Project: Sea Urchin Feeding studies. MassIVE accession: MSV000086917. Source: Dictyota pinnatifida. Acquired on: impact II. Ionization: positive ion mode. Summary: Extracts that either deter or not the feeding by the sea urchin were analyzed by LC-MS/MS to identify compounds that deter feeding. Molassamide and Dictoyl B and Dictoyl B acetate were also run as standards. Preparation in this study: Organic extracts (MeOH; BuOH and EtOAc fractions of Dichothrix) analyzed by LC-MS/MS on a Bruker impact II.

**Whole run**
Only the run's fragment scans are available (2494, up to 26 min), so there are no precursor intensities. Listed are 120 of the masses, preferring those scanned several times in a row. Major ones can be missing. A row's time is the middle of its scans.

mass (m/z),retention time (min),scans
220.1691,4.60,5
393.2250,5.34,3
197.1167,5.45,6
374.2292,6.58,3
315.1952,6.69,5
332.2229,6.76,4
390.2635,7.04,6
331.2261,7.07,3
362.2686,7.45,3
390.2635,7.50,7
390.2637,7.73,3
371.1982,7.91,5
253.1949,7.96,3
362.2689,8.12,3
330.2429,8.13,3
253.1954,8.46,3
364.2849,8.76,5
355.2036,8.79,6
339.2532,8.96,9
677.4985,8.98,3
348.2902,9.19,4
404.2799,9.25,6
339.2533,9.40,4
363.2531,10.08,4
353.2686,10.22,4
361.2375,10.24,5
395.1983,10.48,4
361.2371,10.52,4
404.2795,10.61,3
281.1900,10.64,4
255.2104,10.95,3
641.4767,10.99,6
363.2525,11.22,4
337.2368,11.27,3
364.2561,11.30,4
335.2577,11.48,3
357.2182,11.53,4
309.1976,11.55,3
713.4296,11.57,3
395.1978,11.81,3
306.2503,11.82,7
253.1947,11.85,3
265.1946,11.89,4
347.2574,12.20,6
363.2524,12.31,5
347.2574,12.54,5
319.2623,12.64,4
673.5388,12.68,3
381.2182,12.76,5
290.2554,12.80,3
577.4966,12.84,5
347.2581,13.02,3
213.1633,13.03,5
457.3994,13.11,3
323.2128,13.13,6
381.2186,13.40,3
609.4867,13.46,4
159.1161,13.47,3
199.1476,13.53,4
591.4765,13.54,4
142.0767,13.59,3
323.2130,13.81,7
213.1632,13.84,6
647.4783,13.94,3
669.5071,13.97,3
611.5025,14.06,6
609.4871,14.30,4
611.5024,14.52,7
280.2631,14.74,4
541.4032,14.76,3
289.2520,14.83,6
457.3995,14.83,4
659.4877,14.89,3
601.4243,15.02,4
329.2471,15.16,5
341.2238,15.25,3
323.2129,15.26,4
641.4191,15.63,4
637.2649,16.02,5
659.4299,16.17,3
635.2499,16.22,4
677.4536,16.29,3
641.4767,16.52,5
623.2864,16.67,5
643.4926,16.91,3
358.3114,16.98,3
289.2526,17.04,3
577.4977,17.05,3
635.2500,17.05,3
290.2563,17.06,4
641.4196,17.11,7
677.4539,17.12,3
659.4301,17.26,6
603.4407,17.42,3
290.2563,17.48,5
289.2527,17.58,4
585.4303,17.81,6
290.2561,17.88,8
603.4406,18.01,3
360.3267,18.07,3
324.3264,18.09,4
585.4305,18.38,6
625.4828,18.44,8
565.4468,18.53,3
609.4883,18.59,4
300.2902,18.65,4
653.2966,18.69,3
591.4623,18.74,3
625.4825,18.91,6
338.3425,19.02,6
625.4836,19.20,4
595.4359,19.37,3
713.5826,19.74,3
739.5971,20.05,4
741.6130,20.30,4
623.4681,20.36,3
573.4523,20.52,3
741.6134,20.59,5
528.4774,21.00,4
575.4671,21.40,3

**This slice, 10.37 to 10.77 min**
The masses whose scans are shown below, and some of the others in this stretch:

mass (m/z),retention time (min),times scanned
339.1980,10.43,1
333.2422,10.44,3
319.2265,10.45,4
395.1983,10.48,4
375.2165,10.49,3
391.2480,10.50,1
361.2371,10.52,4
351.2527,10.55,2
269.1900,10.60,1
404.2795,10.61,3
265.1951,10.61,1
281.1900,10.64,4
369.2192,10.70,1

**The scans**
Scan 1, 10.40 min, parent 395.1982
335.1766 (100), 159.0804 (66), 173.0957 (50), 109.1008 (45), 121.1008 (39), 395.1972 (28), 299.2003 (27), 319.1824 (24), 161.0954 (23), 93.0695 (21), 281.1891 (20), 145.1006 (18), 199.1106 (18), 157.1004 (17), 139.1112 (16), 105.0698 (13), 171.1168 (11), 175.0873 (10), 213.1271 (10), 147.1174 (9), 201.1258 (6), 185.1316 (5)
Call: Precursor loses C2H4O2 to 335.1766. Small ions: 109.1008 C8H13+, 105.0698 C8H9+, 93.0695 C7H9+. Ranked ion formulas (unconfirmed): C21H32O5P+, score 0.13.

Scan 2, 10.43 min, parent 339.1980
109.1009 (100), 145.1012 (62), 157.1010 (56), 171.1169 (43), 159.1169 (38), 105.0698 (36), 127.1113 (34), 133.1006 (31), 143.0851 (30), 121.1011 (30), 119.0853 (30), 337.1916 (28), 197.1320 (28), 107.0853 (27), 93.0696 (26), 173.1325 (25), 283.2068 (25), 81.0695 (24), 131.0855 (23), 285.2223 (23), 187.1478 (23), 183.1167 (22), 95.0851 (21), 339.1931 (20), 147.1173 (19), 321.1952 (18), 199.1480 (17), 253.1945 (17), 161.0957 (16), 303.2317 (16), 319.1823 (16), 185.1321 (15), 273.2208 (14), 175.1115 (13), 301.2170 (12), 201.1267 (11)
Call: Small ions: 119.0853 C9H11+, 109.1009 C8H13+, 107.0853 C8H11+, 105.0698 C8H9+, 95.0851 C7H11+, 93.0696 C7H9+, 81.0695 C6H9+. Ranked ion formulas (unconfirmed): C19H31O3S+, score 0.28.

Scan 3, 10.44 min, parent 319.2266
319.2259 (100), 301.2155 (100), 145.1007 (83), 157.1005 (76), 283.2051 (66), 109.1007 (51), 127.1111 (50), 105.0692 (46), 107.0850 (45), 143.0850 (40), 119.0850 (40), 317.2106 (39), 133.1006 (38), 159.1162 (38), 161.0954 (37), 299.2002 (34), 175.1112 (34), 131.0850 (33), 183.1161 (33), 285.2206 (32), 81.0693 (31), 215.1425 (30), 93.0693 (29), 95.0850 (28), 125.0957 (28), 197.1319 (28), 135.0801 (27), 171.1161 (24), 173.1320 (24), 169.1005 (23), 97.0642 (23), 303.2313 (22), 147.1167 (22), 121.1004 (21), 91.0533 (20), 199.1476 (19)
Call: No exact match. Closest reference: (5alpha)-Estrane-3,17-dione, CC12CCC3C4CCC(=O)CC4CCC3C1CCC2=O ([M+H]+ 275.2006), shifted by +44.0262 (+C2H4O). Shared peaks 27, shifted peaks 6. Ion C20H31O3+, neutral C20H30O3. Treat the relationship as a lead only.
Assigned peaks: m/z 81.0693 C6H9+ | m/z 91.0533 C7H7+ | m/z 93.0693 C7H9+ | m/z 95.0850 C7H11+ | m/z 97.0642 C6H9O+ | m/z 105.0692 C8H9+ | m/z 107.0850 C8H11+ | m/z 109.1007 C8H13+ | m/z 119.0850 C9H11+ | m/z 125.0957 C8H13O+ | m/z 135.0801 C9H11O+ | m/z 161.0954 C11H13O+ | m/z 175.1112 C12H15O+ | m/z 215.1425 C15H19O+ | m/z 283.2051 C20H27O+ (2 H2O lost) | m/z 301.2155 C20H29O2+ (H2O lost) | m/z 319.2259 C20H31O3+ precursor

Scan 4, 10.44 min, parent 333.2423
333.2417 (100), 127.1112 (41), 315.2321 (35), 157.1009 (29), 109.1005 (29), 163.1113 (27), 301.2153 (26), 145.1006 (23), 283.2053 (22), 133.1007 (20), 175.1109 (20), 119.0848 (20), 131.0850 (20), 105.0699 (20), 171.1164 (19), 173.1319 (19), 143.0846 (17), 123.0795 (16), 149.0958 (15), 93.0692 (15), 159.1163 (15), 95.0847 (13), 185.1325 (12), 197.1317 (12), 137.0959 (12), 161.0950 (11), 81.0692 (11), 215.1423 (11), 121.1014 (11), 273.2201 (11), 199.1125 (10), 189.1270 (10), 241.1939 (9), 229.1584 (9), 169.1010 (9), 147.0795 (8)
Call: Composition C21H33O3+; not identified further. (p = 0.99).
Assigned peaks: m/z 81.0692 C6H9+ | m/z 93.0692 C7H9+ | m/z 95.0847 C7H11+ | m/z 105.0699 C8H9+ | m/z 109.1005 C8H13+ | m/z 119.0848 C9H11+ | m/z 123.0795 C8H11O+ | m/z 137.0959 C9H13O+ | m/z 147.0795 C10H11O+ | m/z 149.0958 C10H13O+ | m/z 161.0950 C11H13O+ | m/z 163.1113 C11H15O+ | m/z 175.1109 C12H15O+ | m/z 189.1270 C13H17O+ | m/z 215.1423 C15H19O+ | m/z 229.1584 C16H21O+ | m/z 241.1939 C18H25+ (C3H8O3 lost) | m/z 273.2201 C19H29O+ (C2H4O2 lost) | m/z 283.2053 C20H27O+ | m/z 301.2153 C20H29O2+ (CH4O lost) | m/z 315.2321 C21H31O2+ (H2O lost) | m/z 333.2417 C21H33O3+ precursor

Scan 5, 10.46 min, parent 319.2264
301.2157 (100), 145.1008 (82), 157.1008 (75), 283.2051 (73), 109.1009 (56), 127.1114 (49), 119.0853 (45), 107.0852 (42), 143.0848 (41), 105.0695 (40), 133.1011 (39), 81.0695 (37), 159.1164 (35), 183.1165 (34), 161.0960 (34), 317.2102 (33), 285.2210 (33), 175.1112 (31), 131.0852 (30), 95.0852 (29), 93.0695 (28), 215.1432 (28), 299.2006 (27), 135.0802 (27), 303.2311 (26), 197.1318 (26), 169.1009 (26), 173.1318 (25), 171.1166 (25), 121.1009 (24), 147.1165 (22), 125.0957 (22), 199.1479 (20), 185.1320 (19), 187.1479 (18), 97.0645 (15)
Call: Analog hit: (5alpha)-Estrane-3,17-dione | CC12CCC3C4CCC(=O)CC4CCC3C1CCC2=O | [M+H]+ | delta +44.0262 | +C2H4O. 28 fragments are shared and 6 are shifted. Likely C20H30O3, observed as [M+H]+. The scaffold is a hypothesis.
Assigned peaks: m/z 81.0695 C6H9+ | m/z 93.0695 C7H9+ | m/z 95.0852 C7H11+ | m/z 97.0645 C6H9O+ | m/z 105.0695 C8H9+ | m/z 107.0852 C8H11+ | m/z 109.1009 C8H13+ | m/z 119.0853 C9H11+ | m/z 125.0957 C8H13O+ | m/z 135.0802 C9H11O+ | m/z 161.0960 C11H13O+ | m/z 175.1112 C12H15O+ | m/z 215.1432 C15H19O+ | m/z 283.2051 C20H27O+ (2 H2O lost) | m/z 301.2157 C20H29O2+ (H2O lost)

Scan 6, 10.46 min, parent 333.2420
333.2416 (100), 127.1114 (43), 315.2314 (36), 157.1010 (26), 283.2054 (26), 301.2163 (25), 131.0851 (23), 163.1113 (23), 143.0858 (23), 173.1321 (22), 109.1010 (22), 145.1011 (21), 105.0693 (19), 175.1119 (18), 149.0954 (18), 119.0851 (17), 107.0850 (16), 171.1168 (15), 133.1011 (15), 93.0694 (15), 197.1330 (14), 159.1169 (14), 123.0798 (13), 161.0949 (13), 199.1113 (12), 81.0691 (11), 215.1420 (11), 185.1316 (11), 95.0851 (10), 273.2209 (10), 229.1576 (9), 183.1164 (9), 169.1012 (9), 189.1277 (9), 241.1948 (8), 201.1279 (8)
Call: Composition C21H33O3+; not identified further. (p = 0.99).
Assigned peaks: m/z 81.0691 C6H9+ | m/z 93.0694 C7H9+ | m/z 95.0851 C7H11+ | m/z 105.0693 C8H9+ | m/z 107.0850 C8H11+ | m/z 109.1010 C8H13+ | m/z 119.0851 C9H11+ | m/z 123.0798 C8H11O+ | m/z 149.0954 C10H13O+ | m/z 161.0949 C11H13O+ | m/z 163.1113 C11H15O+ | m/z 175.1119 C12H15O+ | m/z 189.1277 C13H17O+ | m/z 201.1279 C14H17O+ | m/z 215.1420 C15H19O+ | m/z 229.1576 C16H21O+ | m/z 241.1948 C18H25+ (C3H8O3 lost) | m/z 273.2209 C19H29O+ (C2H4O2 lost) | m/z 283.2054 C20H27O+ | m/z 301.2163 C20H29O2+ (CH4O lost) | m/z 315.2314 C21H31O2+ (H2O lost) | m/z 333.2416 C21H33O3+ precursor

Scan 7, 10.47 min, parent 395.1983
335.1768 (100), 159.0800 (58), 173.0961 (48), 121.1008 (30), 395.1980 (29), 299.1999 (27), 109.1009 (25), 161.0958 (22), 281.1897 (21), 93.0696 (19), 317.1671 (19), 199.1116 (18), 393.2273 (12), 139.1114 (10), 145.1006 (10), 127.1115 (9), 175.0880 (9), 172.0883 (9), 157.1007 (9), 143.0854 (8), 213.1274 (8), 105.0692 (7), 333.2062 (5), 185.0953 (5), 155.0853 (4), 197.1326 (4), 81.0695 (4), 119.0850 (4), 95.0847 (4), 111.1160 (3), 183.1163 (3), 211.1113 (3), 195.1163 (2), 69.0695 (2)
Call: Precursor loses C2H4O2 to 335.1768. Small ions: 139.1114 C9H15O+, 109.1009 C8H13+, 105.0692 C8H9+, 93.0696 C7H9+.

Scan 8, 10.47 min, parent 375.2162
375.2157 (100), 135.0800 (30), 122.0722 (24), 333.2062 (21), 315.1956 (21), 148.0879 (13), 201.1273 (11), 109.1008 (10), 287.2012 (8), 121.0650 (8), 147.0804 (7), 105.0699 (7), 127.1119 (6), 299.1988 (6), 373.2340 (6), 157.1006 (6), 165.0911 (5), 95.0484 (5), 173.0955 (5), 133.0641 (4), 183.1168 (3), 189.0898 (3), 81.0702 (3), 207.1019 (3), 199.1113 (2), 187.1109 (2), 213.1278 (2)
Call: Composition C22H31O5+; not identified further. (p = 0.99).
Assigned peaks: m/z 81.0702 C6H9+ | m/z 95.0484 C6H7O+ | m/z 105.0699 C8H9+ | m/z 109.1008 C8H13+ | m/z 121.0650 C8H9O+ | m/z 122.0722 C8H10O+• | m/z 133.0641 C9H9O+ | m/z 135.0800 C9H11O+ | m/z 147.0804 C10H11O+ | m/z 148.0879 C10H12O+• | m/z 165.0911 C10H13O2+ | m/z 173.0955 C12H13O+ | m/z 187.1109 C13H15O+ | m/z 189.0898 C12H13O2+ | m/z 199.1113 C14H15O+ | m/z 201.1273 C14H17O+ | m/z 207.1019 C12H15O3+ | m/z 213.1278 C15H17O+ | m/z 287.2012 C19H27O2+ (C3H4O3 lost) | m/z 299.1988 C20H27O2+ (C2H4O3 lost) | m/z 315.1956 C20H27O3+ (C2H4O2 lost) | m/z 333.2062 C20H29O4+ (C2H2O lost) | m/z 375.2157 C22H31O5+ precursor

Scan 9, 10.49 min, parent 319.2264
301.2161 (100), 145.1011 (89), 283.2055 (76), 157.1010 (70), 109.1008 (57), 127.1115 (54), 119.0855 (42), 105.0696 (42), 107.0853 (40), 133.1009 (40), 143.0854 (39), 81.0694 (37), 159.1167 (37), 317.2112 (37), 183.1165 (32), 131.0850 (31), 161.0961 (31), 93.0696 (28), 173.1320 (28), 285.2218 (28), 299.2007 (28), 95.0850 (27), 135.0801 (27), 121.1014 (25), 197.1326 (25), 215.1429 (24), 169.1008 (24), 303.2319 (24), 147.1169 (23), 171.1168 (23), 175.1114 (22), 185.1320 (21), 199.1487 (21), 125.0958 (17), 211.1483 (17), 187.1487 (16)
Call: Composition C20H31O3+; not identified further. (p = 1.00).
Assigned peaks: m/z 81.0694 C6H9+ | m/z 93.0696 C7H9+ | m/z 95.0850 C7H11+ | m/z 105.0696 C8H9+ | m/z 107.0853 C8H11+ | m/z 109.1008 C8H13+ | m/z 119.0855 C9H11+ | m/z 125.0958 C8H13O+ | m/z 135.0801 C9H11O+ | m/z 161.0961 C11H13O+ | m/z 175.1114 C12H15O+ | m/z 215.1429 C15H19O+ | m/z 283.2055 C20H27O+ (2 H2O lost) | m/z 301.2161 C20H29O2+ (H2O lost)

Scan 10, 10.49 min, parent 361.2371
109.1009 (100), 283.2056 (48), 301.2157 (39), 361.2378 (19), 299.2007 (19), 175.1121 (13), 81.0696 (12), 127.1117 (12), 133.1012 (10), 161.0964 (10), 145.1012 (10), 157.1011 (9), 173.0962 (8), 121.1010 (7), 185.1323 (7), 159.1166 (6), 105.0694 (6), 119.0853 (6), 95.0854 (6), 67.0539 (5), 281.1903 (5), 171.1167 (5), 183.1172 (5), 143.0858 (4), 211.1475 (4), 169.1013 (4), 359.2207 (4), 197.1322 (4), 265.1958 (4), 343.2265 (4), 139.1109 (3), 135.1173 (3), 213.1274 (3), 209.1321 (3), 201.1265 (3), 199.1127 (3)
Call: Composition C22H33O4+; not identified further. (p = 1.00).
Assigned peaks: m/z 67.0539 C5H7+ | m/z 81.0696 C6H9+ | m/z 95.0854 C7H11+ | m/z 105.0694 C8H9+ | m/z 109.1009 C8H13+ | m/z 119.0853 C9H11+ | m/z 161.0964 C11H13O+ | m/z 173.0962 C12H13O+ | m/z 175.1121 C12H15O+ | m/z 281.1903 C20H25O+ | m/z 283.2056 C20H27O+ (C2H6O3 lost) | m/z 299.2007 C20H27O2+ (C2H6O2 lost) | m/z 301.2157 C20H29O2+ (C2H4O2 lost) | m/z 361.2378 C22H33O4+ precursor

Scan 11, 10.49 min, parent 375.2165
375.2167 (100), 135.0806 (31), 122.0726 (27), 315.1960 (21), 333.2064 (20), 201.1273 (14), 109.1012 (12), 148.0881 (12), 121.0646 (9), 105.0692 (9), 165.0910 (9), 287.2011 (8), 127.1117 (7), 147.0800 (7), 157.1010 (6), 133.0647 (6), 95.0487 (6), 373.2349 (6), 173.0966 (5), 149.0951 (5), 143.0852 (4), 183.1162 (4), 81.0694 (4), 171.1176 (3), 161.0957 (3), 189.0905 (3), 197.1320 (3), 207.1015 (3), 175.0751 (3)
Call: Composition C22H31O5+; not identified further. (p = 0.99).
Assigned peaks: m/z 81.0694 C6H9+ | m/z 95.0487 C6H7O+ | m/z 105.0692 C8H9+ | m/z 109.1012 C8H13+ | m/z 121.0646 C8H9O+ | m/z 122.0726 C8H10O+• | m/z 133.0647 C9H9O+ | m/z 135.0806 C9H11O+ | m/z 147.0800 C10H11O+ | m/z 148.0881 C10H12O+• | m/z 149.0951 C10H13O+ | m/z 161.0957 C11H13O+ | m/z 165.0910 C10H13O2+ | m/z 173.0966 C12H13O+ | m/z 175.0751 C11H11O2+ | m/z 189.0905 C12H13O2+ | m/z 201.1273 C14H17O+ | m/z 207.1015 C12H15O3+ | m/z 287.2011 C19H27O2+ (C3H4O3 lost) | m/z 315.1960 C20H27O3+ (C2H4O2 lost) | m/z 333.2064 C20H29O4+ (C2H2O lost) | m/z 375.2167 C22H31O5+ precursor

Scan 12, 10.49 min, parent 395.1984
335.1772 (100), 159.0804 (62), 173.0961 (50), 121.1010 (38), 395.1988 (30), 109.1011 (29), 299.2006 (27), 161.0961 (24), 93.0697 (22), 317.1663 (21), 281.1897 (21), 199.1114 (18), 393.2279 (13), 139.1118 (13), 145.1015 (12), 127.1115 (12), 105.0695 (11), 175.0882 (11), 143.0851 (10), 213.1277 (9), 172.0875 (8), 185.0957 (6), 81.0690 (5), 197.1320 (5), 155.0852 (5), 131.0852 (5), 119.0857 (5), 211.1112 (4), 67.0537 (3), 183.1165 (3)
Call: Precursor loses C2H4O2 to 335.1772. Small ions: 155.0852 C12H11+, 139.1118 C9H15O+, 109.1011 C8H13+, 105.0695 C8H9+, 93.0697 C7H9+, 81.0690 C6H9+.

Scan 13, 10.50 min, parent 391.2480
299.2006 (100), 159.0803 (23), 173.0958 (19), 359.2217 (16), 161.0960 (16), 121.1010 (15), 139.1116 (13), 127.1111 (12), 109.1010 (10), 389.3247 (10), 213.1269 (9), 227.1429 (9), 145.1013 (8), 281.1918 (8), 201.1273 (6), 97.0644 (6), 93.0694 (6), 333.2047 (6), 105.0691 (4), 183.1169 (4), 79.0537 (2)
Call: Tentative composition C23H35O5+. (p = 0.79).
Assigned peaks: m/z 93.0694 C7H9+ | m/z 97.0644 C6H9O+ | m/z 105.0691 C8H9+ | m/z 109.1010 C8H13+ | m/z 139.1116 C9H15O+ | m/z 159.0803 C11H11O+ | m/z 161.0960 C11H13O+ | m/z 173.0958 C12H13O+ | m/z 201.1273 C14H17O+ | m/z 213.1269 C15H17O+ | m/z 227.1429 C16H19O+ | m/z 299.2006 C20H27O2+ (C3H8O3 lost) | m/z 333.2047 C20H29O4+ (C3H6O lost) | m/z 359.2217 C22H31O4+ (CH4O lost)

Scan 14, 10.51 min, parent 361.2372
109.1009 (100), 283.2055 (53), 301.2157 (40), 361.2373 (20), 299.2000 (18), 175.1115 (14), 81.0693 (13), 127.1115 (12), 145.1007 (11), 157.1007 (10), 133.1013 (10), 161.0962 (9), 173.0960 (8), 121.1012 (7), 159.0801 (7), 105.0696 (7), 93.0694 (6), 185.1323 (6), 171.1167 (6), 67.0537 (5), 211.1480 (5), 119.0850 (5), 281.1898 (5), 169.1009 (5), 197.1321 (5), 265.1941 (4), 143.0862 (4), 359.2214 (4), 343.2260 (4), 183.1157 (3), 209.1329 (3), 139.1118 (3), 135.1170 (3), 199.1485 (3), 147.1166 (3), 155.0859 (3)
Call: Composition C22H33O4+; not identified further. (p = 1.00).
Assigned peaks: m/z 67.0537 C5H7+ | m/z 81.0693 C6H9+ | m/z 93.0694 C7H9+ | m/z 105.0696 C8H9+ | m/z 109.1009 C8H13+ | m/z 119.0850 C9H11+ | m/z 159.0801 C11H11O+ | m/z 161.0962 C11H13O+ | m/z 173.0960 C12H13O+ | m/z 175.1115 C12H15O+ | m/z 265.1941 C20H25+ | m/z 281.1898 C20H25O+ | m/z 283.2055 C20H27O+ (C2H6O3 lost) | m/z 299.2000 C20H27O2+ (C2H6O2 lost) | m/z 301.2157 C20H29O2+ (C2H4O2 lost) | m/z 361.2373 C22H33O4+ precursor

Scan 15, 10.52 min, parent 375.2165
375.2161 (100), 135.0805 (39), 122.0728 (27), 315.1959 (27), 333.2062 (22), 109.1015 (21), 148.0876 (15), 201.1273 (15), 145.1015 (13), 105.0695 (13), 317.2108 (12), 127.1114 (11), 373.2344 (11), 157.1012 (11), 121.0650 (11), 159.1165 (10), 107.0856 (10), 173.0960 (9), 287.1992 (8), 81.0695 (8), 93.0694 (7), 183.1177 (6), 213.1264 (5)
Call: Composition C22H31O5+; not identified further. (p = 0.99).
Assigned peaks: m/z 81.0695 C6H9+ | m/z 93.0694 C7H9+ | m/z 105.0695 C8H9+ | m/z 107.0856 C8H11+ | m/z 109.1015 C8H13+ | m/z 121.0650 C8H9O+ | m/z 122.0728 C8H10O+• | m/z 135.0805 C9H11O+ | m/z 148.0876 C10H12O+• | m/z 173.0960 C12H13O+ | m/z 201.1273 C14H17O+ | m/z 213.1264 C15H17O+ | m/z 287.1992 C19H27O2+ (C3H4O3 lost) | m/z 315.1959 C20H27O3+ (C2H4O2 lost) | m/z 317.2108 C20H29O3+ (C2H2O2 lost) | m/z 333.2062 C20H29O4+ (C2H2O lost) | m/z 375.2161 C22H31O5+ precursor

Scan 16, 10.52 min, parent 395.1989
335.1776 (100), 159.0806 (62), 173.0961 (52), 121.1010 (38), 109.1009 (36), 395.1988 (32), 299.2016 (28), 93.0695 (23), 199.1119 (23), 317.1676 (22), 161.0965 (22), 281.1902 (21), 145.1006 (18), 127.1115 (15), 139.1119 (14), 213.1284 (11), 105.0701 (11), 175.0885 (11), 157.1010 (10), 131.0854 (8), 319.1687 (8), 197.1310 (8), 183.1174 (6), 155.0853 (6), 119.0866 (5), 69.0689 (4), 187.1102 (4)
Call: Precursor loses C2H4O2 to 335.1776. Small ions: 155.0853 C12H11+, 139.1119 C9H15O+, 109.1009 C8H13+, 105.0701 C8H9+, 93.0695 C7H9+.

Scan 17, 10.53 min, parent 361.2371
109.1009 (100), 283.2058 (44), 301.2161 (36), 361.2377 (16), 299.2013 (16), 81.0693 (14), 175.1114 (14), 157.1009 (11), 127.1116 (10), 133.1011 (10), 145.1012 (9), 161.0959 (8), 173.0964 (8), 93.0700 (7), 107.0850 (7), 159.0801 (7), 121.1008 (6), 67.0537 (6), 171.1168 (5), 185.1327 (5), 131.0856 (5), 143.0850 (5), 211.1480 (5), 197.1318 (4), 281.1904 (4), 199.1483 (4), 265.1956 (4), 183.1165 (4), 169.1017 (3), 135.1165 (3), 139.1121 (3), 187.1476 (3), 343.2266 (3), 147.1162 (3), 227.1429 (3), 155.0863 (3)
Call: Composition C22H33O4+; not identified further. (p = 1.00).
Assigned peaks: m/z 67.0537 C5H7+ | m/z 81.0693 C6H9+ | m/z 93.0700 C7H9+ | m/z 107.0850 C8H11+ | m/z 109.1009 C8H13+ | m/z 159.0801 C11H11O+ | m/z 161.0959 C11H13O+ | m/z 173.0964 C12H13O+ | m/z 175.1114 C12H15O+ | m/z 281.1904 C20H25O+ | m/z 283.2058 C20H27O+ (C2H6O3 lost) | m/z 299.2013 C20H27O2+ (C2H6O2 lost) | m/z 301.2161 C20H29O2+ (C2H4O2 lost) | m/z 361.2377 C22H33O4+ precursor

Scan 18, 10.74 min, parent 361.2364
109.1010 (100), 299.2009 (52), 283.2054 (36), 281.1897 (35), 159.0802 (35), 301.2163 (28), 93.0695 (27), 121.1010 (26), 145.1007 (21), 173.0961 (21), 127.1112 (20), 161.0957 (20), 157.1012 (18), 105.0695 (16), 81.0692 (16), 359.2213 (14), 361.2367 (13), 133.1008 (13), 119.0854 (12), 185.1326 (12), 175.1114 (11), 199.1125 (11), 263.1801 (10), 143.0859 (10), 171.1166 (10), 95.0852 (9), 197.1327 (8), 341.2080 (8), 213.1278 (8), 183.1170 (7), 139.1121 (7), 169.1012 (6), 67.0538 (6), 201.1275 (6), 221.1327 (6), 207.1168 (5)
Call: Composition C22H33O4+; not identified further. (p = 1.00).
Assigned peaks: m/z 67.0538 C5H7+ | m/z 81.0692 C6H9+ | m/z 93.0695 C7H9+ | m/z 95.0852 C7H11+ | m/z 105.0695 C8H9+ | m/z 109.1010 C8H13+ | m/z 119.0854 C9H11+ | m/z 139.1121 C9H15O+ | m/z 159.0802 C11H11O+ | m/z 161.0957 C11H13O+ | m/z 173.0961 C12H13O+ | m/z 175.1114 C12H15O+ | m/z 201.1275 C14H17O+ | m/z 213.1278 C15H17O+ | m/z 281.1897 C20H25O+ | m/z 283.2054 C20H27O+ (C2H6O3 lost) | m/z 299.2009 C20H27O2+ (C2H6O2 lost) | m/z 301.2163 C20H29O2+ (C2H4O2 lost) | m/z 361.2367 C22H33O4+ precursor

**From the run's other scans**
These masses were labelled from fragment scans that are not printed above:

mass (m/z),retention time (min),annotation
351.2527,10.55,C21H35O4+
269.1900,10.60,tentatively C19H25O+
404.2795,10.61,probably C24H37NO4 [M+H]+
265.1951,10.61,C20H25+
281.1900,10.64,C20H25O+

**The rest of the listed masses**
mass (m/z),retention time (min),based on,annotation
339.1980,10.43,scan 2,unknown
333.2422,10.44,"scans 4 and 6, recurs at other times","C21H33O3+ (perhaps background, or a peak's tail)"
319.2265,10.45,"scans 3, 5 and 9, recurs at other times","probably C20H30O3 [M+H]+ (perhaps background, or a peak's tail)"
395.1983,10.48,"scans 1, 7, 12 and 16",unknown
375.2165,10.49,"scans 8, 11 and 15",C22H31O5+
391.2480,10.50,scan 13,tentatively C23H35O5+
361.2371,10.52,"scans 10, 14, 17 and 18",C22H33O4+
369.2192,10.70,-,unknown